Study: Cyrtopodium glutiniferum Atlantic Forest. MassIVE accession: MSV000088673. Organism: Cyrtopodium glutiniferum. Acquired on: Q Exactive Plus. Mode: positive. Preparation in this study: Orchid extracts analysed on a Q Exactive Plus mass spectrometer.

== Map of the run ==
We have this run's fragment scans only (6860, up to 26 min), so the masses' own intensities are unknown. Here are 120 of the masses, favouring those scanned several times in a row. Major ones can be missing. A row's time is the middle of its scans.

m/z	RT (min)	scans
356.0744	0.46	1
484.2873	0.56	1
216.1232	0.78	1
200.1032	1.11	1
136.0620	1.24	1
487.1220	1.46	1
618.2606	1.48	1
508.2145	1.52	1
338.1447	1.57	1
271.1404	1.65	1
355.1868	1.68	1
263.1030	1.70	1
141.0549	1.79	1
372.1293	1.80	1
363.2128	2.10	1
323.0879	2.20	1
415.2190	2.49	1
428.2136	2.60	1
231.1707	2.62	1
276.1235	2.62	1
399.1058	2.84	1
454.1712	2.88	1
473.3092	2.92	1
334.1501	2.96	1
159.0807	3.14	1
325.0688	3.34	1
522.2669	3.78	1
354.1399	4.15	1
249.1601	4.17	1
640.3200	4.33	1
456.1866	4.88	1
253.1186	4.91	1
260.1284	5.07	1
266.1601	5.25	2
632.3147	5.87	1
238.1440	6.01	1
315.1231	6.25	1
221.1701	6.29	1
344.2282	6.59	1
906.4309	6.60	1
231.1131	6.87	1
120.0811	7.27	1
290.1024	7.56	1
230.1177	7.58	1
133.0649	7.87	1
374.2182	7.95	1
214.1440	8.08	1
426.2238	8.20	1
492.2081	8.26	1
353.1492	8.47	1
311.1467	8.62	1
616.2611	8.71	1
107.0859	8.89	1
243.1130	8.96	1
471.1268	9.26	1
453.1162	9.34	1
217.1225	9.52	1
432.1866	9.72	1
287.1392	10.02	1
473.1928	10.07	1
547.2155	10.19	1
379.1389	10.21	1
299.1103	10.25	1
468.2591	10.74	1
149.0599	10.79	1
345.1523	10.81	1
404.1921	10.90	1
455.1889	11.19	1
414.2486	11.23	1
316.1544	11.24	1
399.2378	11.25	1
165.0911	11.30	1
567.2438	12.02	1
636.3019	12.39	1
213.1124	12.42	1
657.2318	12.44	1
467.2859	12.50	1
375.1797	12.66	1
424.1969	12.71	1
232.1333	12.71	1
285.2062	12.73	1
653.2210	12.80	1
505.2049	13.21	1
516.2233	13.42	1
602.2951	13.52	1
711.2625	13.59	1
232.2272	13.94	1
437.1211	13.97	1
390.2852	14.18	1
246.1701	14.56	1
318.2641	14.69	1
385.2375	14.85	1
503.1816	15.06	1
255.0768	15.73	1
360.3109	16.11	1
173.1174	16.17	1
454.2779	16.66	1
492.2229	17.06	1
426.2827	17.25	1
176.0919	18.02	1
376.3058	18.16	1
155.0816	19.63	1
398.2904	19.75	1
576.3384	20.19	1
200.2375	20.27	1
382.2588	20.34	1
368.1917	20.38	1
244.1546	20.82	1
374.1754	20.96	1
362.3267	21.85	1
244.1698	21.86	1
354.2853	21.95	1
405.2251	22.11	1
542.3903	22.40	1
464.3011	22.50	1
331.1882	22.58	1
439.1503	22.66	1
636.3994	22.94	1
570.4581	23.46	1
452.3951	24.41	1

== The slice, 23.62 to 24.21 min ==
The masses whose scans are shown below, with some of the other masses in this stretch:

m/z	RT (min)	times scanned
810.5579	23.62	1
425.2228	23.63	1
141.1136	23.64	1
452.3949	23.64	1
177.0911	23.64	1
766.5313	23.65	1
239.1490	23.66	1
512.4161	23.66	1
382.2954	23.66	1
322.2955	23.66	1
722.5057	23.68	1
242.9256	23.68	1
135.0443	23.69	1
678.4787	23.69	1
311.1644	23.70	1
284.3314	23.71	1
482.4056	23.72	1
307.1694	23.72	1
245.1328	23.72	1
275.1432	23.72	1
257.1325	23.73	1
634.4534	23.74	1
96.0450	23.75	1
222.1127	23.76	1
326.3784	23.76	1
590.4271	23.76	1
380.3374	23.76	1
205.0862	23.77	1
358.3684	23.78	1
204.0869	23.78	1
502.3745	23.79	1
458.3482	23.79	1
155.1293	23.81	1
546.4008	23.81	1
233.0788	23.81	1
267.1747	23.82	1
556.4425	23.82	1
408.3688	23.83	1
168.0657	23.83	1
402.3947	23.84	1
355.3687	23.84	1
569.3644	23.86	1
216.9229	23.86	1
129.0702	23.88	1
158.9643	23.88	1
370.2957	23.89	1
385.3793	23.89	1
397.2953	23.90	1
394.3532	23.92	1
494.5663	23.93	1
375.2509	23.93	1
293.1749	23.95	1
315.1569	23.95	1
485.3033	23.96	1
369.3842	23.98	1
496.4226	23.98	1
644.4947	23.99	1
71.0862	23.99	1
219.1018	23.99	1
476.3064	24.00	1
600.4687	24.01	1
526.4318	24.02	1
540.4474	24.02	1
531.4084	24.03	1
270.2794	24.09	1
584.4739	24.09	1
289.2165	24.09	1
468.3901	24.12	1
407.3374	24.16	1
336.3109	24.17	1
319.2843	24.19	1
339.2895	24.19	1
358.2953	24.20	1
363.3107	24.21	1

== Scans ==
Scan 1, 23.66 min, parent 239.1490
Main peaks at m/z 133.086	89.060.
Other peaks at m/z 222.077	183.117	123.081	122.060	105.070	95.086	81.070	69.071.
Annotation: Likely pentaethylene glycol, OCCOCCOCCOCCOCCO (C10H22O6, [M+H]+).
Candidates for C10H22O6 [M+H]+, with the chance of each:
pentaethylene glycol, OCCOCCOCCOCCOCCO 0.75
not listed 0.25
Peak assignments:
69.071 C5H9+
81.070 C6H9+
89.060 C4H9O2+ (piece *CCOCCO)
95.086 C7H11+
105.070 C8H9+
123.081 C8H11O+
133.086 C6H13O3+ (piece *CCOCCOCCO)

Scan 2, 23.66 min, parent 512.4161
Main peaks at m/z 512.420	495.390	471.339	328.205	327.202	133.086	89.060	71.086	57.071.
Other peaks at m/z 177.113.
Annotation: C26H58NO8+; most likely C26H54O8 as [M+NH4]+. No structure assigned.
Peak assignments:
57.071 C4H9+
71.086 C5H11+
89.060 C4H9O2+
133.086 C6H13O3+
177.113 C8H17O4+
327.202 C14H31O8+
495.390 C26H55O8+ loss of NH3
512.420 C26H58NO8+ (precursor)

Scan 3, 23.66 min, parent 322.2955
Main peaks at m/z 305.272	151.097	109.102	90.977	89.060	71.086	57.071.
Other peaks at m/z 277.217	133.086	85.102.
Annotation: Tentatively 2-[2-(2-undecoxyethoxy)ethoxy]ethanol, CCCCCCCCCCCOCCOCCOCCO or a related isomer (C17H36O4, [M+NH4]+).
Peak assignments:
57.071 C4H9+
71.086 C5H11+
85.102 C6H13+
109.102 C8H13+
151.097 C6H15O4+

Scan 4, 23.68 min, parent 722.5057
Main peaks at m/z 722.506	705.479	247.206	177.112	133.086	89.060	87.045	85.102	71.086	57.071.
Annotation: Tentatively CCCCCCCCCc1ccc(OCCOCCOCCOCCOCCOCCOCCOCCOCCOCCOCCO)cc1 or a related isomer (C37H68O12, [M+NH4]+).
Candidates for C37H68O12 [M+NH4]+, with the chance of each:
CCCCCCCCCc1ccc(OCCOCCOCCOCCOCCOCCOCCOCCOCCOCCOCCO)cc1 0.37
CCCCCCC(C)(C)c1ccc(OCCOCCOCCOCCOCCOCCOCCOCCOCCOCCOCCO)cc1 0.11
CCC(C)CCC(CC)c1ccc(OCCOCCOCCOCCOCCOCCOCCOCCOCCOCCOCCO)cc1 0.06
not listed 0.46
Peak assignments:
57.071 C4H9+
71.086 C5H11+
85.102 C6H13+
87.045 C4H7O2+
89.060 C4H9O2+
133.086 C6H13O3+
177.112 C8H17O4+
247.206 C17H27O+
722.506 C37H72NO12+ (precursor)

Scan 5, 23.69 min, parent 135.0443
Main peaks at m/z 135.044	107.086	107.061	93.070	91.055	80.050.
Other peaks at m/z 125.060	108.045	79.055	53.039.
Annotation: The ion is C8H7O2+. May be an in-source fragment.

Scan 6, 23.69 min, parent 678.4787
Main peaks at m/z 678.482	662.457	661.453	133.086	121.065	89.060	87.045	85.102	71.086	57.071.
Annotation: C35H68NO11+; most likely C35H64O11 as [M+NH4]+. No structure assigned.
Candidates for C35H64O11 [M+NH4]+, with the chance of each:
CCCCCCCCCc1ccc(OCCOCCOCCOCCOCCOCCOCCOCCOCCOCCO)cc1 0.29
CCCCCCC(C)(C)c1ccc(OCCOCCOCCOCCOCCOCCOCCOCCOCCOCCO)cc1 0.14
CC(C)C(C)CC(C)(C)c1ccc(OCCOCCOCCOCCOCCOCCOCCOCCOCCOCCO)cc1 0.06
CC(C)CCCCCCc1ccc(OCCOCCOCCOCCOCCOCCOCCOCCOCCOCCO)cc1 0.03
not listed 0.48
Peak assignments:
57.071 C4H9+
71.086 C5H11+
85.102 C6H13+
87.045 C4H7O2+
89.060 C4H9O2+
121.065 C8H9O+
133.086 C6H13O3+
661.453 C35H65O11+ loss of NH3
678.482 C35H68NO11+ (precursor)

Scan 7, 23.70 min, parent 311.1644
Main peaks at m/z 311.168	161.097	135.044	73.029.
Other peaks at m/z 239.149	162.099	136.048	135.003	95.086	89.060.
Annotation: Tentative: Avobenzone (C20H22O3, [M+H]+), COc1ccc(C(=O)CC(=O)c2ccc(C(C)(C)C)cc2)cc1, or a close isomer.
Peak assignments:
73.029 C3H5O2+
135.044 C8H7O2+
161.097 C11H13O+
311.168 C20H23O3+ (precursor)

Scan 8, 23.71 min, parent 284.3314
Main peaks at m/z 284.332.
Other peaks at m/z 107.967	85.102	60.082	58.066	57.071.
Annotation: C19H42N+; most likely C19H42N as [M]+. No structure assigned. Class: Organonitrogen compounds.
Candidates for C19H42N [M]+, with the chance of each:
cetrimonium, CCCCCCCCCCCCCCCC[N+](C)(C)C 0.17
not listed 0.83
Peak assignments:
57.071 C4H9+
58.066 C3H8N+
60.082 C3H10N+
85.102 C6H13+
284.332 C19H42N+ (precursor)

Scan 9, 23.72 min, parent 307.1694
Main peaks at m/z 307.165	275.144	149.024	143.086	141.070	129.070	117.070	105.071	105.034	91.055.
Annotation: C21H23O2+; most likely C21H22O2 as [M+H]+. No structure assigned.
Peak assignments:
91.055 C7H7+
105.034 C7H5O+
105.071 C8H9+
117.070 C9H9+
129.070 C10H9+
141.070 C11H9+
143.086 C11H11+
275.144 C20H19O+ loss of CH4O

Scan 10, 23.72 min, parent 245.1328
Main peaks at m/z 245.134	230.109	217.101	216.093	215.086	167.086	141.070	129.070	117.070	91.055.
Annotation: The ion is C19H17+.
Peak assignments:
91.055 C7H7+
117.070 C9H9+
129.070 C10H9+
141.070 C11H9+
167.086 C13H11+ loss of C6H6
215.086 C17H11+ loss of C2H6
217.101 C17H13+ loss of C2H4
230.109 C18H14+•
245.134 C19H17+ (precursor)

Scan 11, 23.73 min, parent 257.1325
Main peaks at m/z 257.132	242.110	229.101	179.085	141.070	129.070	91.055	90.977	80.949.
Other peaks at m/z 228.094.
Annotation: The ion is C20H17+.
Peak assignments:
91.055 C7H7+
129.070 C10H9+
141.070 C11H9+
179.085 C14H11+ loss of C6H6
228.094 C18H12+•
229.101 C18H13+ loss of C2H4
242.110 C19H14+•
257.132 C20H17+ (precursor)

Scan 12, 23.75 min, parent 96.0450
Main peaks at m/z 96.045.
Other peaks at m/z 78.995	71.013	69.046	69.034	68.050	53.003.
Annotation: Neutral losses: HCN to 69.034, CO to 68.050. Fragments with one fitting formula: 69.034 C4H5O+, 68.050 C4H6N+.

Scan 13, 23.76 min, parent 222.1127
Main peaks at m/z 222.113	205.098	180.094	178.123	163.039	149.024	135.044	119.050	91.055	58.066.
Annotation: C12H16NO3+; most likely C12H15NO3 as [M+H]+. No structure assigned.
Peak assignments:
58.066 C3H8N+
91.055 C7H7+
119.050 C8H7O+
135.044 C8H7O2+ loss of C4H9NO
149.024 C8H5O3+ loss of C4H11N
163.039 C9H7O3+ loss of C3H9N
178.123 C11H16NO+ loss of CO2
222.113 C12H16NO3+ (precursor)

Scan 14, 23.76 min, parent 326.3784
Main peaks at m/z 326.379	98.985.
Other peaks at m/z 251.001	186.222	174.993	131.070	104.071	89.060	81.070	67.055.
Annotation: Ion formula probably C22H48N+. This scan alone may not settle the call.

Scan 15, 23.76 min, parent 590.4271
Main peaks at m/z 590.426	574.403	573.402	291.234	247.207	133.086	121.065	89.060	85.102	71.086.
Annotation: Tentatively CCCCCCCCCc1ccc(OCCOCCOCCOCCOCCOCCOCCOCCO)cc1 or a related isomer (C31H56O9, [M+NH4]+). Class: Phenol ethers.
Candidates for C31H56O9 [M+NH4]+, with the chance of each:
CCCCCCCCCc1ccc(OCCOCCOCCOCCOCCOCCOCCOCCO)cc1 0.42
CCCCCCC(C)(C)c1ccc(OCCOCCOCCOCCOCCOCCOCCOCCO)cc1 0.07
CCC(C)CCC(CC)c1ccc(OCCOCCOCCOCCOCCOCCOCCOCCO)cc1 0.03
not listed 0.48
Peak assignments:
71.086 C5H11+
85.102 C6H13+
121.065 C8H9O+
247.207 C17H27O+
291.234 C19H31O2+
573.402 C31H57O9+ loss of NH3
590.426 C31H60NO9+ (precursor)

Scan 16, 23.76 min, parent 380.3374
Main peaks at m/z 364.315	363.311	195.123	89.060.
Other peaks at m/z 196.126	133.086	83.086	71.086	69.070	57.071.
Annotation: Likely 3,6,9,12-Tetraoxatetracosan-1-ol, CCCCCCCCCCCCOCCOCCOCCOCCO or a close isomer (C20H42O5, [M+NH4]+). Class: Organooxygen compounds. This scan alone may not settle the call.
Peak assignments:
57.071 C4H9+
69.070 C5H9+
71.086 C5H11+
83.086 C6H11+
195.123 C8H19O5+

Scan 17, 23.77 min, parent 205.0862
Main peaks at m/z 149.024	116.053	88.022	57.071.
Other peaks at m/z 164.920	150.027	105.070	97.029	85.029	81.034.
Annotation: The ion is C12H13O3+.
Candidates for C12H14O4 [M+H-H2O]+, with the chance of each:
Monobutyl phthalate, CCCCOC(=O)c1ccccc1C(=O)O 0.25
not listed 0.75
Peak assignments:
57.071 C4H9+
81.034 C5H5O+
85.029 C4H5O2+
97.029 C5H5O2+
105.070 C8H9+
149.024 C8H5O3+ loss of C4H8

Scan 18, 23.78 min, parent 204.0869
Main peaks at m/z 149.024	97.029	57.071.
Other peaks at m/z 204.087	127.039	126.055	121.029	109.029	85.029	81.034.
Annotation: The ion is C8H14NO5+. This scan alone may not settle the call. Some main peaks are unassigned, so the spectrum may be mixed.

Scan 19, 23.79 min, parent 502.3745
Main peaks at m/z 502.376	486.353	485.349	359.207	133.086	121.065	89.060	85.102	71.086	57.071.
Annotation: C27H52NO7+; most likely C27H48O7 as [M+NH4]+. No structure assigned.
Candidates for C27H48O7 [M+NH4]+, with the chance of each:
CCCCCCC(C)(C)c1ccc(OCCOCCOCCOCCOCCOCCO)cc1 0.21
CCCCCCCCCc1ccc(OCCOCCOCCOCCOCCOCCO)cc1 0.14
not listed 0.65
Peak assignments:
57.071 C4H9+
71.086 C5H11+
85.102 C6H13+
121.065 C8H9O+
359.207 C18H31O7+
485.349 C27H49O7+ loss of NH3
502.376 C27H52NO7+ (precursor)

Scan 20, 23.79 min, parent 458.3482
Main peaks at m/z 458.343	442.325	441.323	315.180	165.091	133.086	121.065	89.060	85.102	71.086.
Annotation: Tentatively CCCCCCC(C)(C)c1ccc(OCCOCCOCCOCCOCCO)cc1 or a related isomer (C25H44O6, [M+NH4]+).
Candidates for C25H44O6 [M+NH4]+, with the chance of each:
CCCCCCC(C)(C)c1ccc(OCCOCCOCCOCCOCCO)cc1 0.40
CCCCCCCCCc1ccc(OCCOCCOCCOCCOCCO)cc1 0.12
CCC(C)CCC(CC)c1ccc(OCCOCCOCCOCCOCCO)cc1 0.03
not listed 0.45
Peak assignments:
71.086 C5H11+
85.102 C6H13+
121.065 C8H9O+
165.091 C10H13O2+
441.323 C25H45O6+ loss of NH3

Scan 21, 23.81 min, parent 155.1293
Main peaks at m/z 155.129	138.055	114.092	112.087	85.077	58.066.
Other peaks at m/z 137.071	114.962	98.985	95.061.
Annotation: C7H15N4+; most likely C7H14N4 as [M+H]+. No structure assigned.
Peak assignments:
58.066 C3H8N+ loss of C4H7N3
85.077 C4H9N2+ loss of C3H6N2
95.061 C5H7N2+ loss of C2H8N2
112.087 C5H10N3+ loss of C2H5N
155.129 C7H15N4+ (precursor)

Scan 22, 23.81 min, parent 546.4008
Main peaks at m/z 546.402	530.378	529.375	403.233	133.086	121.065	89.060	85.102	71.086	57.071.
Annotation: [M+NH4]+ of C29H52O8; best candidate, uncertain: CCCCCCCCCc1ccc(OCCOCCOCCOCCOCCOCCOCCO)cc1. Class: Phenol ethers.
Candidates for C29H52O8 [M+NH4]+, with the chance of each:
CCCCCCCCCc1ccc(OCCOCCOCCOCCOCCOCCOCCO)cc1 0.54
CCCCCCC(C)(C)c1ccc(OCCOCCOCCOCCOCCOCCOCCO)cc1 0.09
CCC(C)CCC(CC)c1ccc(OCCOCCOCCOCCOCCOCCOCCO)cc1 0.04
not listed 0.33
Peak assignments:
57.071 C4H9+
71.086 C5H11+
85.102 C6H13+
121.065 C8H9O+
403.233 C20H35O8+
529.375 C29H53O8+ loss of NH3
546.402 C29H56NO8+ (precursor)

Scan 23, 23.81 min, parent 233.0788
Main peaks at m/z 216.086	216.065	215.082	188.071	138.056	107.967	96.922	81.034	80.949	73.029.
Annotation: Fragments with one fitting formula: 138.056 C7H8NO2+, 81.034 C5H5O+, 73.029 C3H5O2+.

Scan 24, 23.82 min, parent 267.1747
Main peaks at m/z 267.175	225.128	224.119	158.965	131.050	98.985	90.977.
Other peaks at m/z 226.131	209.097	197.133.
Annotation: Ion formula probably C19H23O+. This spectrum alone may not be enough to confirm it.

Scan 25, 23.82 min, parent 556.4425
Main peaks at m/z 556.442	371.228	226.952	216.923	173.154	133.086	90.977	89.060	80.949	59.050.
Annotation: C28H62NO9+; most likely C28H58O9 as [M+NH4]+. No structure assigned.
Candidates for C28H58O9 [M+NH4]+, with the chance of each:
Octaethylene glycol monododecyl ether, CCCCCCCCCCCCOCCOCCOCCOCCOCCOCCOCCOCCO 0.49
CCCCCCOCCOCCOCCOCCOCCOCCOCCOCCOCCCCCC 0.04
not listed 0.47
Peak assignments:
59.050 C3H7O+
89.060 C4H9O2+
133.086 C6H13O3+
173.154 C10H21O2+
556.442 C28H62NO9+ (precursor)

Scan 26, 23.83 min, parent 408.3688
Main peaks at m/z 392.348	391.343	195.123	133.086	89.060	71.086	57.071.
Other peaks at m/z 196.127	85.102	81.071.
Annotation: Tentatively 2-[2-[2-(2-tetradecoxyethoxy)ethoxy]ethoxy]ethanol, CCCCCCCCCCCCCCOCCOCCOCCOCCO or a related isomer (C22H46O5, [M+NH4]+).
Peak assignments:
57.071 C4H9+
71.086 C5H11+
81.071 C6H9+
85.102 C6H13+
195.123 C8H19O5+
391.343 C22H47O5+ loss of NH3

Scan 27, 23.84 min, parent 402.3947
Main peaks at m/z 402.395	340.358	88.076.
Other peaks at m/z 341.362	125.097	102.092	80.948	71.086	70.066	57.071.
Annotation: Tentatively 2-[2-(2-hydroxyethoxy)ethyl-octadecylamino]ethanol, CCCCCCCCCCCCCCCCCCN(CCO)CCOCCO or a related isomer (C24H51NO3, [M+H]+). Class: Organonitrogen compounds.
Peak assignments:
57.071 C4H9+
70.066 C4H8N+
71.086 C5H11+
88.076 C4H10NO+
102.092 C5H12NO+
125.097 C8H13O+
340.358 C22H46NO+ loss of C2H6O2
402.395 C24H52NO3+ (precursor)

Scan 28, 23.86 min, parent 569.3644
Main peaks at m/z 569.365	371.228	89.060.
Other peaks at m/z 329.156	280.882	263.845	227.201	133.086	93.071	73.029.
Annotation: Fragments with one fitting formula: 133.086 C6H13O3+, 93.071 C7H9+, 89.060 C4H9O2+, 73.029 C3H5O2+. Often a marker: 133.086 (polyethylene glycol unit), 89.060 (polyethylene glycol unit); isomers are possible.

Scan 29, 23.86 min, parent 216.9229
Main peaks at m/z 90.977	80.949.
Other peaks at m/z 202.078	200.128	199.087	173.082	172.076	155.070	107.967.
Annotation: Likely salt cluster ion: C2H2O4ClNa4+.

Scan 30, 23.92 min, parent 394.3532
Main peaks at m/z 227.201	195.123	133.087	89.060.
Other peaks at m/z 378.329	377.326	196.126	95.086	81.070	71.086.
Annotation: C21H48NO5+; most likely C21H44O5 as [M+NH4]+. No structure assigned.
Candidates for C21H44O5 [M+NH4]+, with the chance of each:
2-[2-[2-(2-tridecoxyethoxy)ethoxy]ethoxy]ethanol, CCCCCCCCCCCCCOCCOCCOCCOCCO 0.09
2-[2-[2-(2-tridecan-7-yloxyethoxy)ethoxy]ethoxy]ethanol, CCCCCCC(CCCCCC)OCCOCCOCCOCCO 0.06
CCCCCCCCCCCC(C)OCCOCCOCCOCCO (in silico) 0.04
not listed 0.81
Peak assignments:
71.086 C5H11+
81.070 C6H9+
95.086 C7H11+
195.123 C8H19O5+

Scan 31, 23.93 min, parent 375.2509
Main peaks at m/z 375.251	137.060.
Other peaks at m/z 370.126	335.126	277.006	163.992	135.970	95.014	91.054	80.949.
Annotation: C21H36NaO4+; most likely C21H36O4 as [M+Na]+. No structure assigned.
Peak assignments:
91.054 C7H7+
95.014 C5H3O2+
137.060 C8H9O2+
375.251 C21H36NaO4+ (precursor)

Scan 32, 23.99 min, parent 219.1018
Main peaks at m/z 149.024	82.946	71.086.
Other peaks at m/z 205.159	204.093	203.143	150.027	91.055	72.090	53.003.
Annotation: The ion is C13H15O3+.
Peak assignments:
53.003 C3HO+
71.086 C5H11+
91.055 C7H7+
149.024 C8H5O3+ loss of C5H10

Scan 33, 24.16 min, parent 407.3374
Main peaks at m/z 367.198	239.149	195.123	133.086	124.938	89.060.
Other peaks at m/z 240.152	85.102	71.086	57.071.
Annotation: Formula C22H46O6, ion [M+H]+. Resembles Laureth-5 (CCCCCCCCCCCCOCCOCCOCCOCCOCCO) but not peak for peak; possibly an isomer. Chain isomers are possible.
Peak assignments:
57.071 C4H9+
71.086 C5H11+
85.102 C6H13+
195.123 C8H19O5+
239.149 C10H23O6+

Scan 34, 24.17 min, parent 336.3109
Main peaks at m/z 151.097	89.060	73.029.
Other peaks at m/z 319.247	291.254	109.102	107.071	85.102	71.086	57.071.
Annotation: [M+NH4]+ of C18H38O4: Triethylene Glycol Monododecyl Ether, CCCCCCCCCCCCOCCOCCOCCO, or an isomer much like it. Class: Organooxygen compounds.
Candidates for C18H38O4 [M+NH4]+, with the chance of each:
Triethylene Glycol Monododecyl Ether, CCCCCCCCCCCCOCCOCCOCCO 0.44
2-[2-[2-(10-methylundecoxy)ethoxy]ethoxy]ethanol, CC(C)CCCCCCCCCOCCOCCOCCO 0.03
not listed 0.53
Peak assignments:
57.071 C4H9+
71.086 C5H11+
73.029 C3H5O2+
85.102 C6H13+
107.071 C4H11O3+
109.102 C8H13+
151.097 C6H15O4+
291.254 C16H35O4+ loss of C2H7N

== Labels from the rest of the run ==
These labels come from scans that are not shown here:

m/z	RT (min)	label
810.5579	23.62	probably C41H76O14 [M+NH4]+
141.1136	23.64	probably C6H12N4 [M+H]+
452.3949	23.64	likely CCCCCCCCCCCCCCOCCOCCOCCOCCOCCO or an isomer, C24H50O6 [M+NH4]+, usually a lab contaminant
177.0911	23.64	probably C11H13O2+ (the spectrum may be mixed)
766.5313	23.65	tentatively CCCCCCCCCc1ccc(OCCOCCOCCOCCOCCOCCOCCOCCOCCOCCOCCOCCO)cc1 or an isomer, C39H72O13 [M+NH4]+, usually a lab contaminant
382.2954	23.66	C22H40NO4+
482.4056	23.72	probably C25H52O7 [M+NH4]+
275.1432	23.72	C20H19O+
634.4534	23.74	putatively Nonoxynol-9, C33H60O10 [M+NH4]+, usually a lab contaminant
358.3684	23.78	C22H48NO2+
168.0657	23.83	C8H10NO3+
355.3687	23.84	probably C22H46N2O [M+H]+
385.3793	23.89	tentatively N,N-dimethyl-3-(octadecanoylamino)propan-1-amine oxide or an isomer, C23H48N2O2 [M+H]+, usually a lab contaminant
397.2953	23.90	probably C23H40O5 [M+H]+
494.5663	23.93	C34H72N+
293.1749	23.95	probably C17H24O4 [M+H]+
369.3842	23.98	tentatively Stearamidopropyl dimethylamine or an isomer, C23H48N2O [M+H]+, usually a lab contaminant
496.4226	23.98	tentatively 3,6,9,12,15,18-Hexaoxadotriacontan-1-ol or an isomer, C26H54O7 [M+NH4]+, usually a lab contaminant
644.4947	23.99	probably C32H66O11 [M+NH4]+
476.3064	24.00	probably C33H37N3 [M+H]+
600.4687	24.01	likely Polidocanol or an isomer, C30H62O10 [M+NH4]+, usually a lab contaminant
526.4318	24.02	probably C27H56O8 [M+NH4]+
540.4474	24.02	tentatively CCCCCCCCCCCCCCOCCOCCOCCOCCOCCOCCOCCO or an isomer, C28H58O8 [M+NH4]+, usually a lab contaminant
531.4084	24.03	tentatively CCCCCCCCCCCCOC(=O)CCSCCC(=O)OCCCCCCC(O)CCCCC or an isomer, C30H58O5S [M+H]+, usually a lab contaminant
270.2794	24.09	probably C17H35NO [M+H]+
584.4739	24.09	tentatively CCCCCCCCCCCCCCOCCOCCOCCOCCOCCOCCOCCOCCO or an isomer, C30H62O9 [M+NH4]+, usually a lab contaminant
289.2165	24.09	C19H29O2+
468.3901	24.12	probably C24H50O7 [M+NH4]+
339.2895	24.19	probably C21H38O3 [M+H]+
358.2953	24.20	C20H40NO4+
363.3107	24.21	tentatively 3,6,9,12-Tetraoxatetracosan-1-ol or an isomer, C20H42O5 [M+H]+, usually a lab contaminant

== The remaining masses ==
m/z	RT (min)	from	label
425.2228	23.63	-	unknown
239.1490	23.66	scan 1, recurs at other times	likely pentaethylene glycol, C10H22O6 [M+H]+, usually a lab contaminant (perhaps background, or a peak's tail)
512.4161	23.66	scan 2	probably C26H54O8 [M+NH4]+
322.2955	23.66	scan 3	tentatively 2-[2-(2-undecoxyethoxy)ethoxy]ethanol or an isomer, C17H36O4 [M+NH4]+, usually a lab contaminant
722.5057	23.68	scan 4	tentatively CCCCCCCCCc1ccc(OCCOCCOCCOCCOCCOCCOCCOCCOCCOCCOCCO)cc1 or an isomer, C37H68O12 [M+NH4]+, usually a lab contaminant
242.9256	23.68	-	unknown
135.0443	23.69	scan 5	probably C8H7O2+
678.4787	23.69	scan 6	probably C35H64O11 [M+NH4]+
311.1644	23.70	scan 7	tentatively Avobenzone or an isomer, C20H22O3 [M+H]+
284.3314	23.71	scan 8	probably C19H42N [M]+
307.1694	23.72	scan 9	probably C21H22O2 [M+H]+
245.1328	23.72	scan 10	C19H17+
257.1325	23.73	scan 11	C20H17+
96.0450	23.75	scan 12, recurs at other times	unknown (perhaps background, or a peak's tail)
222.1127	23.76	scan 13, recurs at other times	probably C12H15NO3 [M+H]+ (perhaps background, or a peak's tail)
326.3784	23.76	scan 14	tentatively C22H48N+
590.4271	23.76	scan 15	tentatively CCCCCCCCCc1ccc(OCCOCCOCCOCCOCCOCCOCCOCCO)cc1 or an isomer, C31H56O9 [M+NH4]+, usually a lab contaminant
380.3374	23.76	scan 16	likely 3,6,9,12-Tetraoxatetracosan-1-ol or an isomer, C20H42O5 [M+NH4]+, usually a lab contaminant
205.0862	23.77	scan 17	C12H13O3+
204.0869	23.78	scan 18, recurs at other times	probably C8H14NO5+ (the spectrum may be mixed) (perhaps background, or a peak's tail)
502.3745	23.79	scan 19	probably C27H48O7 [M+NH4]+
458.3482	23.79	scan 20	tentatively CCCCCCC(C)(C)c1ccc(OCCOCCOCCOCCOCCO)cc1 or an isomer, C25H44O6 [M+NH4]+, usually a lab contaminant
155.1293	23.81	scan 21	probably C7H14N4 [M+H]+
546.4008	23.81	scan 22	tentatively CCCCCCCCCc1ccc(OCCOCCOCCOCCOCCOCCOCCO)cc1, C29H52O8 [M+NH4]+, usually a lab contaminant
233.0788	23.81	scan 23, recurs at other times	unknown (perhaps background, or a peak's tail)
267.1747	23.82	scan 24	tentatively C19H23O+
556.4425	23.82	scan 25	probably C28H58O9 [M+NH4]+
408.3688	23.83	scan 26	tentatively 2-[2-[2-(2-tetradecoxyethoxy)ethoxy]ethoxy]ethanol or an isomer, C22H46O5 [M+NH4]+, usually a lab contaminant
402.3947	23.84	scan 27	tentatively 2-[2-(2-hydroxyethoxy)ethyl-octadecylamino]ethanol or an isomer, C24H51NO3 [M+H]+, usually a lab contaminant
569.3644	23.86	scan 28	unknown
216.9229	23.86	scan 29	probably a salt cluster ion
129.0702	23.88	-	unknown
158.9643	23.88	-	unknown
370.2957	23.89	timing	probably [M+NH4]+ of the molecule that gives 375.2509 (C21H36O4)
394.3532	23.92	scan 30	probably C21H44O5 [M+NH4]+
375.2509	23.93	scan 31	probably C21H36O4 [M+Na]+
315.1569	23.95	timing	probably [M+Na]+ of the molecule that gives 293.1749 (C17H24O4)
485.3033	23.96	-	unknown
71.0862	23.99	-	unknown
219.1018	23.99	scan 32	C13H15O3+
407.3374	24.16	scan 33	tentatively Laureth-5 or an isomer, C22H46O6 [M+H]+, usually a lab contaminant
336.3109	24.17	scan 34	Triethylene Glycol Monododecyl Ether or an isomer, C18H38O4 [M+NH4]+, usually a lab contaminant
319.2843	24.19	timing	probably [M+H]+ of the molecule that gives 336.3109 (Triethylene Glycol Monododecyl Ether or an isomer), usually a lab contaminant

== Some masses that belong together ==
- At 23.93 min, 2 masses probably come from one molecule, C21H36O4: 375.2509 [M+Na]+ and 370.2957 [M+NH4]+.
- At 23.95 min, 2 masses probably come from one molecule, C17H24O4: 293.1749 [M+H]+ and 315.1569 [M+Na]+.
- At 24.17 min, 2 masses probably come from one molecule, Triethylene Glycol Monododecyl Ether or an isomer (C18H38O4), usually a lab contaminant: 336.3109 [M+NH4]+ and 319.2843 [M+H]+.